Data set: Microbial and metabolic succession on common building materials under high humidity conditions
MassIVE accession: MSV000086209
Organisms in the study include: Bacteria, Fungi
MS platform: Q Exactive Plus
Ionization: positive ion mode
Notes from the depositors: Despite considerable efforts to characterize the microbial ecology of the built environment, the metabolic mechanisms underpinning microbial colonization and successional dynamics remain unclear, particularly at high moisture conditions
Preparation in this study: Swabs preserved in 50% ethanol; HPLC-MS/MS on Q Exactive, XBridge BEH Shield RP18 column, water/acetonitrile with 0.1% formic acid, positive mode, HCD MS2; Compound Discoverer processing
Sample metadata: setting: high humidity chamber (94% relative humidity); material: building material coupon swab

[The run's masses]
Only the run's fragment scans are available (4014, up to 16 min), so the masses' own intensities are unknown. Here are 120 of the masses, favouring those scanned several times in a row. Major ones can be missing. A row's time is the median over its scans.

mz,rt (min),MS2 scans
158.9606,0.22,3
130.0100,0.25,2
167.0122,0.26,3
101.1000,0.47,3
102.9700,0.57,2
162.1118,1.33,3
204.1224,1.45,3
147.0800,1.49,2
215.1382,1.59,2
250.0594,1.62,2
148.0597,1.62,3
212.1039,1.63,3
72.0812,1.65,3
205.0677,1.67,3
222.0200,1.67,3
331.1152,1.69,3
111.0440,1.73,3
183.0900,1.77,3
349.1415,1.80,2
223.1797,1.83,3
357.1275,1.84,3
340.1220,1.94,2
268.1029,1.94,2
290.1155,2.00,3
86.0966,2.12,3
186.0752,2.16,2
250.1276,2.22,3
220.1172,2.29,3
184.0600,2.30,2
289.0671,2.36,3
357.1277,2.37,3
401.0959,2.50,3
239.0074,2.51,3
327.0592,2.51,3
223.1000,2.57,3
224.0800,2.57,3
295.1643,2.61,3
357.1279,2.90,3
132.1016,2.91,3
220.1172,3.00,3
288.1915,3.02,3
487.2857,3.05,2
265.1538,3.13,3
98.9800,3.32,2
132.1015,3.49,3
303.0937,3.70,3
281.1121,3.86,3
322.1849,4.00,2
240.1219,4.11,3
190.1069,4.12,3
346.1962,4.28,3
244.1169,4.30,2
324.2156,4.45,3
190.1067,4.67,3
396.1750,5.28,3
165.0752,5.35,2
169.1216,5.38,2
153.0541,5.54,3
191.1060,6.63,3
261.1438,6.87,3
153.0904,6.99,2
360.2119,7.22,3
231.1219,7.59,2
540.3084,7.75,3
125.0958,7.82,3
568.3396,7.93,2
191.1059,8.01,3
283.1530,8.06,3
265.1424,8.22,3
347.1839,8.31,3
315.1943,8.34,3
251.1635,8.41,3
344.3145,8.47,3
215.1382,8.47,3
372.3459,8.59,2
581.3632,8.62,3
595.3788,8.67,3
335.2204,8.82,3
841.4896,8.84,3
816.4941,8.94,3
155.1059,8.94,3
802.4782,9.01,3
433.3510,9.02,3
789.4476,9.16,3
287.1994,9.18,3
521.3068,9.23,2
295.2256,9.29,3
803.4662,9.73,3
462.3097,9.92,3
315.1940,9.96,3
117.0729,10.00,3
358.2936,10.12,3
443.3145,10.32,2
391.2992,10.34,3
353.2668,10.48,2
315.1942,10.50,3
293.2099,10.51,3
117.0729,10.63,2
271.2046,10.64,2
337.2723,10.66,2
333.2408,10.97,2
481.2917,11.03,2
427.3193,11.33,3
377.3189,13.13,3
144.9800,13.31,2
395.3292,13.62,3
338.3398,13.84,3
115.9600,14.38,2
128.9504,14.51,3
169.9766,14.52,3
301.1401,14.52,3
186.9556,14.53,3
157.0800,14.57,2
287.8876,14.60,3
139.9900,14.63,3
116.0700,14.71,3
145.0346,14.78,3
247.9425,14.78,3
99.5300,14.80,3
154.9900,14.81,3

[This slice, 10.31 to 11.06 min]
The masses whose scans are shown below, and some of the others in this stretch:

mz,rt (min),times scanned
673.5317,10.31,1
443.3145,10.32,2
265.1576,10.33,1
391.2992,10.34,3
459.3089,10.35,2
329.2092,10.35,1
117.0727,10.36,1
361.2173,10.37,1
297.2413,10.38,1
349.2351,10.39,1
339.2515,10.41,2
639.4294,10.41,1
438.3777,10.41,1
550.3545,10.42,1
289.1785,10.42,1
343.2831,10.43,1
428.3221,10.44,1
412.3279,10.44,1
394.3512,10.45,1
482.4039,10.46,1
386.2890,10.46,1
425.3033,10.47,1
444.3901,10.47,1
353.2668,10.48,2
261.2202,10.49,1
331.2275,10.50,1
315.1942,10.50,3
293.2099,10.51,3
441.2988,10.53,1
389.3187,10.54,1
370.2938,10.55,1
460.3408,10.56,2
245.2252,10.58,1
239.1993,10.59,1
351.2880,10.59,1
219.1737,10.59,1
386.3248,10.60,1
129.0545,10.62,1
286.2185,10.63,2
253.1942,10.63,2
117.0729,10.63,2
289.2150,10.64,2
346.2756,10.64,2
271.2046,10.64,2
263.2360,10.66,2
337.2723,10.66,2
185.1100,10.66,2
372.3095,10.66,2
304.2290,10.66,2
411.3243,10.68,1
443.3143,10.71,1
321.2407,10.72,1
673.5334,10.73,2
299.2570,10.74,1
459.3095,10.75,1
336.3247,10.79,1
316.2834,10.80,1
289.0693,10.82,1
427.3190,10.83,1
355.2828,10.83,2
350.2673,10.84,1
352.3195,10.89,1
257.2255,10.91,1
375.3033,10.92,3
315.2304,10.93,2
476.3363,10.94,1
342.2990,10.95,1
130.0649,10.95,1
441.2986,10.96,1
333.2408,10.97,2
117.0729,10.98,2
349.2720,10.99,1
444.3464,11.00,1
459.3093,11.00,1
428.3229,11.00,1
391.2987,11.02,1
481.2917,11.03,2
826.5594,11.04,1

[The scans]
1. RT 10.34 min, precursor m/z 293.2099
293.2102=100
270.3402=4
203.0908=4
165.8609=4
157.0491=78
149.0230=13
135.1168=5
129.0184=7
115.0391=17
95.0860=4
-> Composition C18H29O3+; not identified further. This scan alone may not settle the call.

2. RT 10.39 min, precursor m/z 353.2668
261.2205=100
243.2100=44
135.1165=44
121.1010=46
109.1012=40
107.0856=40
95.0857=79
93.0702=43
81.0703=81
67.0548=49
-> Composition C21H37O4+; not identified further. Likely class: Fatty Acyls.
Fragment ions: m/z 67.0548 C5H7+ | m/z 81.0703 C6H9+ | m/z 93.0702 C7H9+ | m/z 95.0857 C7H11+ | m/z 107.0856 C8H11+ | m/z 109.1012 C8H13+ | m/z 121.1010 C9H13+ | m/z 135.1165 C10H15+ | m/z 243.2100 C18H27+ | m/z 261.2205 C18H29O+ loss of C3H8O3

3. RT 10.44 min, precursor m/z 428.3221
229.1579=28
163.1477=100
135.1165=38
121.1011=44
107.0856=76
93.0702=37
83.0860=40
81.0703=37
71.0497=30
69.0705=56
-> Tentative composition C28H43O3+. What was isolated is the M+1 isotope of that ion.

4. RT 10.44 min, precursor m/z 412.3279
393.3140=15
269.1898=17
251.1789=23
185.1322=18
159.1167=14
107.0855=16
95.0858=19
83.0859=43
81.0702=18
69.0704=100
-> Fragments with one fitting formula: 159.1167 C12H15+, 107.0855 C8H11+, 95.0858 C7H11+, 83.0859 C6H11+, 81.0702 C6H9+, 69.0704 C5H9+. No formula scored well. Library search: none.

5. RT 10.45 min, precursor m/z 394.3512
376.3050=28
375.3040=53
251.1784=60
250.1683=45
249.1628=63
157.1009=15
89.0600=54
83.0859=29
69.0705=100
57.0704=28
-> Tentative composition C21H48NO5+.

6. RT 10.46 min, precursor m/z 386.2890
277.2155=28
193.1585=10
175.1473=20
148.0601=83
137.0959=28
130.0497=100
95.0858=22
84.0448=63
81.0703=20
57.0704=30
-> Tentatively N-Palmitoyl glutamic acid, CCCCCCCCCCCCCCCC(=O)NC(CCC(=O)O)C(=O)O or a related isomer (C21H39NO5, [M+H]+). Likely class: Carboxylic acids and derivatives.
Fragment ions: m/z 57.0704 C4H9+ | m/z 81.0703 C6H9+ | m/z 84.0448 C4H6NO+ | m/z 95.0858 C7H11+ | m/z 130.0497 C5H8NO3+ | m/z 137.0959 C9H13O+ | m/z 148.0601 C5H10NO4+ | m/z 175.1473 C13H19+ | m/z 193.1585 C13H21O+ | m/z 277.2155 C18H29O2+

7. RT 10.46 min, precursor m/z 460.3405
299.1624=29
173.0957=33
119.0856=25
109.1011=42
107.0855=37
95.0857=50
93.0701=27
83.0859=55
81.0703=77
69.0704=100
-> Likely formula C28H42O4 ([M+NH4]+, ion C28H46NO4+).
Fragment ions: m/z 69.0704 C5H9+ | m/z 81.0703 C6H9+ | m/z 83.0859 C6H11+ | m/z 93.0701 C7H9+ | m/z 95.0857 C7H11+ | m/z 107.0855 C8H11+ | m/z 109.1011 C8H13+ | m/z 119.0856 C9H11+ | m/z 173.0957 C12H13O+

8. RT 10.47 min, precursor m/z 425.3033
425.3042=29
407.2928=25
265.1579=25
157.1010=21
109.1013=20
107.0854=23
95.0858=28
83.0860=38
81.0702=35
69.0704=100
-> Composition C28H41O3+; not identified further. This scan alone may not settle the call.
Fragment ions: m/z 69.0704 C5H9+ | m/z 81.0702 C6H9+ | m/z 83.0860 C6H11+ | m/z 95.0858 C7H11+ | m/z 107.0854 C8H11+ | m/z 109.1013 C8H13+ | m/z 157.1010 C12H13+ | m/z 265.1579 C19H21O+ | m/z 407.2928 C28H39O2+ loss of H2O | m/z 425.3042 precursor

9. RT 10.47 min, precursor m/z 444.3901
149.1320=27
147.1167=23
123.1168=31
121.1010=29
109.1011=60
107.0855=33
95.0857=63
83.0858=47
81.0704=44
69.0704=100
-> Fragments with one fitting formula: 149.1320 C11H17+, 147.1167 C11H15+, 123.1168 C9H15+, 121.1010 C9H13+, 109.1011 C8H13+, 107.0855 C8H11+, 95.0857 C7H11+, 83.0858 C6H11+, 81.0704 C6H9+, 69.0704 C5H9+. No formula scored well. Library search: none.

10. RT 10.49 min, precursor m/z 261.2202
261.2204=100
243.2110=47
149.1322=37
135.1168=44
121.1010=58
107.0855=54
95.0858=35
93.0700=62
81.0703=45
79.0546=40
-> Composition C18H29O+; not identified further.
Fragment ions: m/z 79.0546 C6H7+ | m/z 81.0703 C6H9+ | m/z 93.0700 C7H9+ | m/z 95.0858 C7H11+ | m/z 107.0855 C8H11+ | m/z 121.1010 C9H13+ | m/z 135.1168 C10H15+ | m/z 149.1322 C11H17+ | m/z 243.2110 C18H27+ loss of H2O | m/z 261.2204 precursor

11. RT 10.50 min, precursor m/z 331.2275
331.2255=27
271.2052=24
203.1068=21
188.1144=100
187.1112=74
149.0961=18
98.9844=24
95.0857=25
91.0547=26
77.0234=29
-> Tentative composition C21H31O3+.
Fragment ions: m/z 77.0234 C2H5O3+ | m/z 91.0547 C7H7+ | m/z 95.0857 C7H11+ | m/z 149.0961 C10H13O+ | m/z 187.1112 C13H15O+ | m/z 203.1068 C13H15O2+ | m/z 271.2052 C19H27O+ loss of C2H4O2 | m/z 331.2255 precursor

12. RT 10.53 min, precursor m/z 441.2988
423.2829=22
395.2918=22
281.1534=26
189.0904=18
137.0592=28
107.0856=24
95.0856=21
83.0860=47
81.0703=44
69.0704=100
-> Composition C28H41O4+; not identified further.
Fragment ions: m/z 69.0704 C5H9+ | m/z 81.0703 C6H9+ | m/z 83.0860 C6H11+ | m/z 95.0856 C7H11+ | m/z 107.0856 C8H11+ | m/z 137.0592 C8H9O2+ | m/z 189.0904 C12H13O2+ | m/z 281.1534 C19H21O2+

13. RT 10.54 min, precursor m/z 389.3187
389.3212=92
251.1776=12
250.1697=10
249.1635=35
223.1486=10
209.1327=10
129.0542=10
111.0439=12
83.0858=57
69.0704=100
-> Tentative composition C29H41+.
Fragment ions: m/z 69.0704 C5H9+ | m/z 83.0858 C6H11+ | m/z 209.1327 C16H17+ | m/z 223.1486 C17H19+ | m/z 249.1635 C19H21+ | m/z 389.3212 precursor

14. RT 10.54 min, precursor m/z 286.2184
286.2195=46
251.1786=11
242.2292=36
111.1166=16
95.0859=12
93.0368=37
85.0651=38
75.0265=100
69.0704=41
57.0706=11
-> Formula candidates: C16H32NOS+, score 0.65. Top candidate: [M+H]+ of C16H31NOS. Under C16H32NOS+: fragment formulas: 111.1166 C8H15+, 95.0859 C7H11+, 93.0368 C3H9OS+, 85.0651 C5H9O+, 75.0265 C3H7S+, 69.0704 C5H9+, 57.0706 C4H9+. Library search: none.

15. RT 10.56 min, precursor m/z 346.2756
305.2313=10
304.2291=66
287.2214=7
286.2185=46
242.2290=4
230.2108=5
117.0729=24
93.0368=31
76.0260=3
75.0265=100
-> Precursor loses C3H6 to 304.2291. Formula candidates: C19H40NO2S+, score 0.13. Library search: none.

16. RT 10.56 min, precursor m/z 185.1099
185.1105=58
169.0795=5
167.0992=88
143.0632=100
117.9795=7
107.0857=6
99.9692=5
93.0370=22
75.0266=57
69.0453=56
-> Precursor loses H2O to 167.0992, C3H6 to 143.0632. Fragments with one fitting formula: 107.0857 C8H11+, 69.0453 C3H5N2+. No formula scored well. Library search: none.

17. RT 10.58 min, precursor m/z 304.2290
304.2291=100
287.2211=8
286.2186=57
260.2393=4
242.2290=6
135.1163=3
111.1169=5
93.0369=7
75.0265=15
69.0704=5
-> Precursor loses H2O to 286.2186. Formula candidates: C16H34NO2S+, score 0.59. Top candidate: [M+H]+ of C16H33NO2S. Under C16H34NO2S+: assigned ions: 286.2186 C16H32NOS+, 260.2393 C15H34NS+, 135.1163 C10H15+, 111.1169 C8H15+, 93.0369 C3H9OS+, 75.0265 C3H7S+, 69.0704 C5H9+. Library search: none.

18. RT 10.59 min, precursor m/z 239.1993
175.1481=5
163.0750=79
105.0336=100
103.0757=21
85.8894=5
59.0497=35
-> Likely formula C15H26O2 ([M+H]+, ion C15H27O2+).

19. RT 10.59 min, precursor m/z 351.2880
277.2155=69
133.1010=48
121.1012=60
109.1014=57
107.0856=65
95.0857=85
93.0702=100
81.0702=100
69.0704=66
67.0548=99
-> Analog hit: FA 18:3;O | [M+H]+ | delta +56.0626 | +C4H8. 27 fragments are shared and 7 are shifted. Ion C22H39O3+, neutral C22H38O3. Probably C4H8 more (longer chain); the site is not known. The link is tentative.
Fragment ions: m/z 67.0548 C5H7+ | m/z 69.0704 C5H9+ | m/z 81.0702 C6H9+ | m/z 93.0702 C7H9+ | m/z 95.0857 C7H11+ | m/z 107.0856 C8H11+ | m/z 109.1014 C8H13+ | m/z 121.1012 C9H13+ | m/z 133.1010 C10H13+ | m/z 277.2155 C18H29O2+ loss of C4H10O

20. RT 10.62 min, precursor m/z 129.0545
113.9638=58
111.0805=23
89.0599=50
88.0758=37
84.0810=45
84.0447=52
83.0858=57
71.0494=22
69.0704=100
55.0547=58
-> Precursor loses C2H2O3 to 55.0547. Fragments with one fitting formula: 89.0599 C4H9O2+, 84.0447 C4H6NO+, 71.0494 C4H7O+, 69.0704 C5H9+, 55.0547 C4H7+. Possible markers: 89.0599 (polyethylene glycol unit), 84.0447 (glutamate or glutamine fragment). No formula scored well. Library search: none.

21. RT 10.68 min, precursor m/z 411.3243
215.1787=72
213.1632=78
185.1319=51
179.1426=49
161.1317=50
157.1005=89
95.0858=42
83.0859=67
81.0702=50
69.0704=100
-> Composition C28H43O2+; not identified further. Likely class: Steroids and steroid derivatives.
Fragment ions: m/z 69.0704 C5H9+ | m/z 81.0702 C6H9+ | m/z 83.0859 C6H11+ | m/z 95.0858 C7H11+ | m/z 157.1005 C12H13+ | m/z 161.1317 C12H17+ | m/z 179.1426 C12H19O+ | m/z 185.1319 C14H17+ | m/z 213.1632 C16H21+ | m/z 215.1787 C16H23+

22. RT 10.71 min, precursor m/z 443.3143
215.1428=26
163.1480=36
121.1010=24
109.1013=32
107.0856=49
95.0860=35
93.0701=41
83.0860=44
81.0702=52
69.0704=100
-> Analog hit: Ergosterol peroxide | CC(C)C(C)C=CC(C)C1CCC2C1(C)CCC1C23C=CC2(CC(O)CCC12C)OO3 | [M+H]+ | delta +13.9793 | +O -H2. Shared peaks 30, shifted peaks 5. Formula C28H42O4, [M+H]+. Suggests CH2 oxidized to a carbonyl. Treat the relationship as a lead only.
Fragment ions: m/z 69.0704 C5H9+ | m/z 81.0702 C6H9+ | m/z 83.0860 C6H11+ | m/z 93.0701 C7H9+ | m/z 95.0860 C7H11+ | m/z 107.0856 C8H11+ | m/z 109.1013 C8H13+ | m/z 121.1010 C9H13+ | m/z 163.1480 C12H19+ | m/z 215.1428 C15H19O+

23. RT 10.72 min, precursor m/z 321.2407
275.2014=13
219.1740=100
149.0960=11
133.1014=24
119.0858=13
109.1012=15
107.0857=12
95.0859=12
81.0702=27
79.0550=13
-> Composition C20H33O3+; not identified further.
Fragment ions: m/z 79.0550 C6H7+ | m/z 81.0702 C6H9+ | m/z 95.0859 C7H11+ | m/z 107.0857 C8H11+ | m/z 109.1012 C8H13+ | m/z 119.0858 C9H11+ | m/z 133.1014 C10H13+ | m/z 149.0960 C10H13O+ | m/z 219.1740 C15H23O+ | m/z 275.2014 C18H27O2+ loss of C2H6O

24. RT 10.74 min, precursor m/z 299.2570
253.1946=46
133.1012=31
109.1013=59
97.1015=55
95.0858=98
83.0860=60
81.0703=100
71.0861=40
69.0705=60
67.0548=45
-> Composition C18H35O3+; not identified further.
Fragment ions: m/z 67.0548 C5H7+ | m/z 69.0705 C5H9+ | m/z 71.0861 C5H11+ | m/z 81.0703 C6H9+ | m/z 83.0860 C6H11+ | m/z 95.0858 C7H11+ | m/z 97.1015 C7H13+ | m/z 109.1013 C8H13+ | m/z 133.1012 C10H13+

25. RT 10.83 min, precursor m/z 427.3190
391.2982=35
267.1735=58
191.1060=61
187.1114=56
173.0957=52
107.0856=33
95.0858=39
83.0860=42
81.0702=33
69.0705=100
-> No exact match. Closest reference: Ergosterol peroxide, CC(C)C(C)C=CC(C)C1CCC2C1(C)CCC1C23C=CC2(CC(O)CCC12C)OO3 ([M+H]+ 429.3363), shifted by -2.0157 (-H2). 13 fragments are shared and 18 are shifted. So [M+H]+ of C28H42O3. The formula is firmer than the structure.
Fragment ions: m/z 69.0705 C5H9+ | m/z 81.0702 C6H9+ | m/z 83.0860 C6H11+ | m/z 95.0858 C7H11+ | m/z 107.0856 C8H11+ | m/z 173.0957 C12H13O+ | m/z 187.1114 C13H15O+ | m/z 191.1060 C12H15O2+ | m/z 267.1735 C19H23O+ | m/z 391.2982 C28H39O+ loss of 2 H2O

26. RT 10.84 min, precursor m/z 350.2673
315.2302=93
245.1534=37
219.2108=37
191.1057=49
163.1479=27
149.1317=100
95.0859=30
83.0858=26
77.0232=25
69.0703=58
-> Likely formula C21H32O3 ([M+NH4]+, ion C21H36NO3+).
Candidates for C21H32O3 [M+NH4]+, with the chance of each: Demethylincisterol A3, CC(C)C(C)C=CC(C)C1CCC2C3=CC(=O)OC3(O)CCC21C: 19% | Camphosterol A, CC(C=CC(C)C1CCC2C3=CC(=O)OC3CCC21C)C(C)CO: 15% | Fusariumin C, CCC(C)C(C)C=CC(C)C1CCC2=C(C(=O)O)C(=O)CCC21C: 7% | other: 59%
Fragment ions: m/z 69.0703 C5H9+ | m/z 77.0232 C2H5O3+ | m/z 83.0858 C6H11+ | m/z 95.0859 C7H11+ | m/z 149.1317 C11H17+ | m/z 163.1479 C12H19+ | m/z 191.1057 C12H15O2+ | m/z 219.2108 C16H27+ | m/z 315.2302 C21H31O2+ loss of H2O + NH3

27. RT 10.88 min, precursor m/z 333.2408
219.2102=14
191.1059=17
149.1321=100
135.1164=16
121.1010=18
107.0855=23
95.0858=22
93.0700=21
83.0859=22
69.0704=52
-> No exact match. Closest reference: FA 18:3;O ([M+H-H2O]+ 277.2162), shifted by +56.0262 (+C3H4O). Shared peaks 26, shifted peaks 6. That gives C21H33O3+. The scaffold is a hypothesis.
Fragment ions: m/z 69.0704 C5H9+ | m/z 83.0859 C6H11+ | m/z 93.0700 C7H9+ | m/z 95.0858 C7H11+ | m/z 107.0855 C8H11+ | m/z 121.1010 C9H13+ | m/z 135.1164 C10H15+ | m/z 149.1321 C11H17+

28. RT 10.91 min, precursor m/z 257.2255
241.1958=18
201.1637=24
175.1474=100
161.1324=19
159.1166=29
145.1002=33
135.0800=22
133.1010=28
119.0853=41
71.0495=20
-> Tentative composition C19H29+.
Fragment ions: m/z 119.0853 C9H11+ | m/z 133.1010 C10H13+ | m/z 145.1002 C11H13+ | m/z 159.1166 C12H15+ loss of C7H14 | m/z 161.1324 C12H17+ loss of C7H12 | m/z 175.1474 C13H19+ loss of C6H10 | m/z 201.1637 C15H21+ loss of C4H8 | m/z 241.1958 C18H25+ loss of CH4

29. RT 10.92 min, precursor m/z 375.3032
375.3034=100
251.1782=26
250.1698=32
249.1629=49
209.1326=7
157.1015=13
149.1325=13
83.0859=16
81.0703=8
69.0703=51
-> Composition C28H39+; not identified further.
Fragment ions: m/z 69.0703 C5H9+ | m/z 81.0703 C6H9+ | m/z 83.0859 C6H11+ | m/z 149.1325 C11H17+ | m/z 157.1015 C12H13+ | m/z 209.1326 C16H17+ | m/z 249.1629 C19H21+ | m/z 251.1782 C19H23+ | m/z 375.3034 precursor

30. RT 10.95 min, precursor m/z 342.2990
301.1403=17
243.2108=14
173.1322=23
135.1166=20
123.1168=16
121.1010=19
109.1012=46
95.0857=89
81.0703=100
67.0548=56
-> Likely formula C20H36O3 ([M+NH4]+, ion C20H40NO3+).
Fragment ions: m/z 67.0548 C5H7+ | m/z 81.0703 C6H9+ | m/z 95.0857 C7H11+ | m/z 109.1012 C8H13+ | m/z 121.1010 C9H13+ | m/z 123.1168 C9H15+ | m/z 135.1166 C10H15+ | m/z 173.1322 C13H17+ | m/z 243.2108 C18H27+

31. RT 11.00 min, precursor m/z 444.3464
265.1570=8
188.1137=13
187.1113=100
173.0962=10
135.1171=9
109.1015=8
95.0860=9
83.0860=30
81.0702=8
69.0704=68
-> Likely formula C28H42O3 ([M+NH4]+, ion C28H46NO3+).
Fragment ions: m/z 69.0704 C5H9+ | m/z 81.0702 C6H9+ | m/z 83.0860 C6H11+ | m/z 95.0860 C7H11+ | m/z 109.1015 C8H13+ | m/z 135.1171 C10H15+ | m/z 173.0962 C12H13O+ | m/z 187.1113 C13H15O+

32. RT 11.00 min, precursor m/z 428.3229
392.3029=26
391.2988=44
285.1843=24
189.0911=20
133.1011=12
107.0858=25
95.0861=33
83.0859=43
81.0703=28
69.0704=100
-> Tentative composition C28H43O3+. What was isolated is the M+1 isotope of that ion.

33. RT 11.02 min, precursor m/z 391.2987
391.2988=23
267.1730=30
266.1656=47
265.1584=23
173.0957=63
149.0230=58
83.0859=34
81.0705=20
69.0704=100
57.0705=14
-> Composition C28H39O+; not identified further. This ion alone may not settle the call.
Fragment ions: m/z 57.0705 C4H9+ | m/z 69.0704 C5H9+ | m/z 81.0705 C6H9+ | m/z 83.0859 C6H11+ | m/z 173.0957 C12H13O+ | m/z 265.1584 C19H21O+ | m/z 266.1656 C19H22O+• | m/z 267.1730 C19H23O+ | m/z 391.2988 precursor

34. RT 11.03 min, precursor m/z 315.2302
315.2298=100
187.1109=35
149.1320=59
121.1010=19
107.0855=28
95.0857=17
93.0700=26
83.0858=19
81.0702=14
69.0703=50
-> Composition C21H31O2+; not identified further.
Fragment ions: m/z 69.0703 C5H9+ | m/z 81.0702 C6H9+ | m/z 83.0858 C6H11+ | m/z 93.0700 C7H9+ | m/z 95.0857 C7H11+ | m/z 107.0855 C8H11+ | m/z 121.1010 C9H13+ | m/z 149.1320 C11H17+ | m/z 187.1109 C13H15O+ | m/z 315.2298 precursor

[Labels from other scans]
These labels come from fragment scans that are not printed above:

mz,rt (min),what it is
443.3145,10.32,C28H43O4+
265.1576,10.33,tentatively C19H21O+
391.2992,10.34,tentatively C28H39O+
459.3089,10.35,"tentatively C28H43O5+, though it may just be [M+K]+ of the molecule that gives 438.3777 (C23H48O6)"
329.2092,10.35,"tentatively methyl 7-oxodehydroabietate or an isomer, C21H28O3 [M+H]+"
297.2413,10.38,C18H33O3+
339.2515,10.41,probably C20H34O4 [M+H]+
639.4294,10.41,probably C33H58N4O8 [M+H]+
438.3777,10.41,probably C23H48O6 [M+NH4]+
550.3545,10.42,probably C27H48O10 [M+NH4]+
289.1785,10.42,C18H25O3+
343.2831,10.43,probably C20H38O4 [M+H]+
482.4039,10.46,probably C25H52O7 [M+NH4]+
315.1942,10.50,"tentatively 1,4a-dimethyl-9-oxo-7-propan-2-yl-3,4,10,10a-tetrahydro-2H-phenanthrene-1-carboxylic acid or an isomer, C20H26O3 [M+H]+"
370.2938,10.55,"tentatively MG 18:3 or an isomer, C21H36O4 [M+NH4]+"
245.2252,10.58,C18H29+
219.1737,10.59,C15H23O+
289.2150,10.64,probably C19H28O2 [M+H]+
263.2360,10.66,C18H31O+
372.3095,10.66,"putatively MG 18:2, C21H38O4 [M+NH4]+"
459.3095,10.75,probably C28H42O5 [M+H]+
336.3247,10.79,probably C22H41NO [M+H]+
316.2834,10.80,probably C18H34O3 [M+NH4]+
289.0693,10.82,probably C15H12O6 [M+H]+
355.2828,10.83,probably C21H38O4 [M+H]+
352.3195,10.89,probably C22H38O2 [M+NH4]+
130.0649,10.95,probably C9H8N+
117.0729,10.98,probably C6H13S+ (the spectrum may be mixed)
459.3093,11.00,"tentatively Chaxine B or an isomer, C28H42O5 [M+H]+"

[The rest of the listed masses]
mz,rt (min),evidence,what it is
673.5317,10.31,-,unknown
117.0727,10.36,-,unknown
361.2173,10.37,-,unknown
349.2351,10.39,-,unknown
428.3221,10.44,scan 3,perhaps an isotope peak of C28H43O3+
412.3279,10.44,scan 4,unknown
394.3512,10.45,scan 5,tentatively C21H48NO5+
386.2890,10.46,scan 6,"tentatively N-Palmitoyl glutamic acid or an isomer, C21H39NO5 [M+H]+"
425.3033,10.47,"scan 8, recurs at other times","probably C28H41O3+ (perhaps background, or a peak's tail)"
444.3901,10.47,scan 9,unknown
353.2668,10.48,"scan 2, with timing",probably [M+H]+ of the molecule that gives 370.2938 (tentatively MG 18:3 or an isomer)
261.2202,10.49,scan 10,C18H29O+
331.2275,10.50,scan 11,tentatively C21H31O3+
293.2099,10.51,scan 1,probably C18H29O3+
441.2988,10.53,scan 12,C28H41O4+
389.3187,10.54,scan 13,tentatively C29H41+
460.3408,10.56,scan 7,probably C28H42O4 [M+NH4]+
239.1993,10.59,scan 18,probably C15H26O2 [M+H]+
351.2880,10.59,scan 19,probably C22H38O3 [M+H]+
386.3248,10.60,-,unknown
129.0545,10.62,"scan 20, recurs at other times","unknown (perhaps background, or a peak's tail)"
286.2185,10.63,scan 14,unknown
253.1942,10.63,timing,probably [M+H-2H2O]+ of the molecule that gives 289.2150 (C19H28O2)
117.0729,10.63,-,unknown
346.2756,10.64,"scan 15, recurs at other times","unknown (perhaps background, or a peak's tail)"
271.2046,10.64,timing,probably [M+H-H2O]+ of the molecule that gives 289.2150 (C19H28O2)
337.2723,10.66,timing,probably [M+H-H2O]+ of the molecule that gives 372.3095 (putatively MG 18:2)
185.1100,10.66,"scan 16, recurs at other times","unknown (perhaps background, or a peak's tail)"
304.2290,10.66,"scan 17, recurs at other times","unknown (perhaps background, or a peak's tail)"
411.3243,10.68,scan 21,C28H43O2+
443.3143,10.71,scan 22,probably C28H42O4 [M+H]+
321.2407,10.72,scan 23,C20H33O3+
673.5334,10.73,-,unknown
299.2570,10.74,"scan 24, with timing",probably [M+H]+ of the molecule that gives 316.2834 (C18H34O3)
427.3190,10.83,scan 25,probably C28H42O3 [M+H]+
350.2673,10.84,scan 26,probably C21H32O3 [M+NH4]+
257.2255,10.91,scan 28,tentatively C19H29+
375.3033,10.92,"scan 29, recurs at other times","C28H39+ (perhaps background, or a peak's tail)"
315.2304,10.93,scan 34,C21H31O2+
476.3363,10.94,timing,probably [M+NH4]+ of the molecule that gives 459.3093 (tentatively Chaxine B or an isomer)
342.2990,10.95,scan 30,probably C20H36O3 [M+NH4]+
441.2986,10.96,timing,probably [M+H-H2O]+ of the molecule that gives 459.3093 (tentatively Chaxine B or an isomer)
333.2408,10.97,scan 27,C21H33O3+
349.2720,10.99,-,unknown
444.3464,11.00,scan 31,probably C28H42O3 [M+NH4]+
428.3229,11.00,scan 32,perhaps an isotope peak of C28H43O3+
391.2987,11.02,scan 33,probably C28H39O+
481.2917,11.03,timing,probably [M+Na]+ of the molecule that gives 459.3093 (tentatively Chaxine B or an isomer)
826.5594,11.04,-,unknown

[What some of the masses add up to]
- At 10.55 min, 2 masses probably come from one molecule, tentatively MG 18:3 or an isomer (C21H36O4): 370.2938 [M+NH4]+ and 353.2668 [M+H]+.
- At 10.64 min, 3 masses probably come from one molecule, C19H28O2: 289.2150 [M+H]+, 271.2046 [M+H-H2O]+ and 253.1942 [M+H-2H2O]+.
- At 10.66 min, 2 masses probably come from one molecule, putatively MG 18:2 (C21H38O4): 372.3095 [M+NH4]+ and 337.2723 [M+H-H2O]+.
- At 10.80 min, 2 masses probably come from one molecule, C18H34O3: 316.2834 [M+NH4]+ and 299.2570 [M+H]+.
- At 11.00 min, 4 masses probably come from one molecule, tentatively Chaxine B or an isomer (C28H42O5): 459.3093 [M+H]+, 481.2917 [M+Na]+, 476.3363 [M+NH4]+ and 441.2986 [M+H-H2O]+.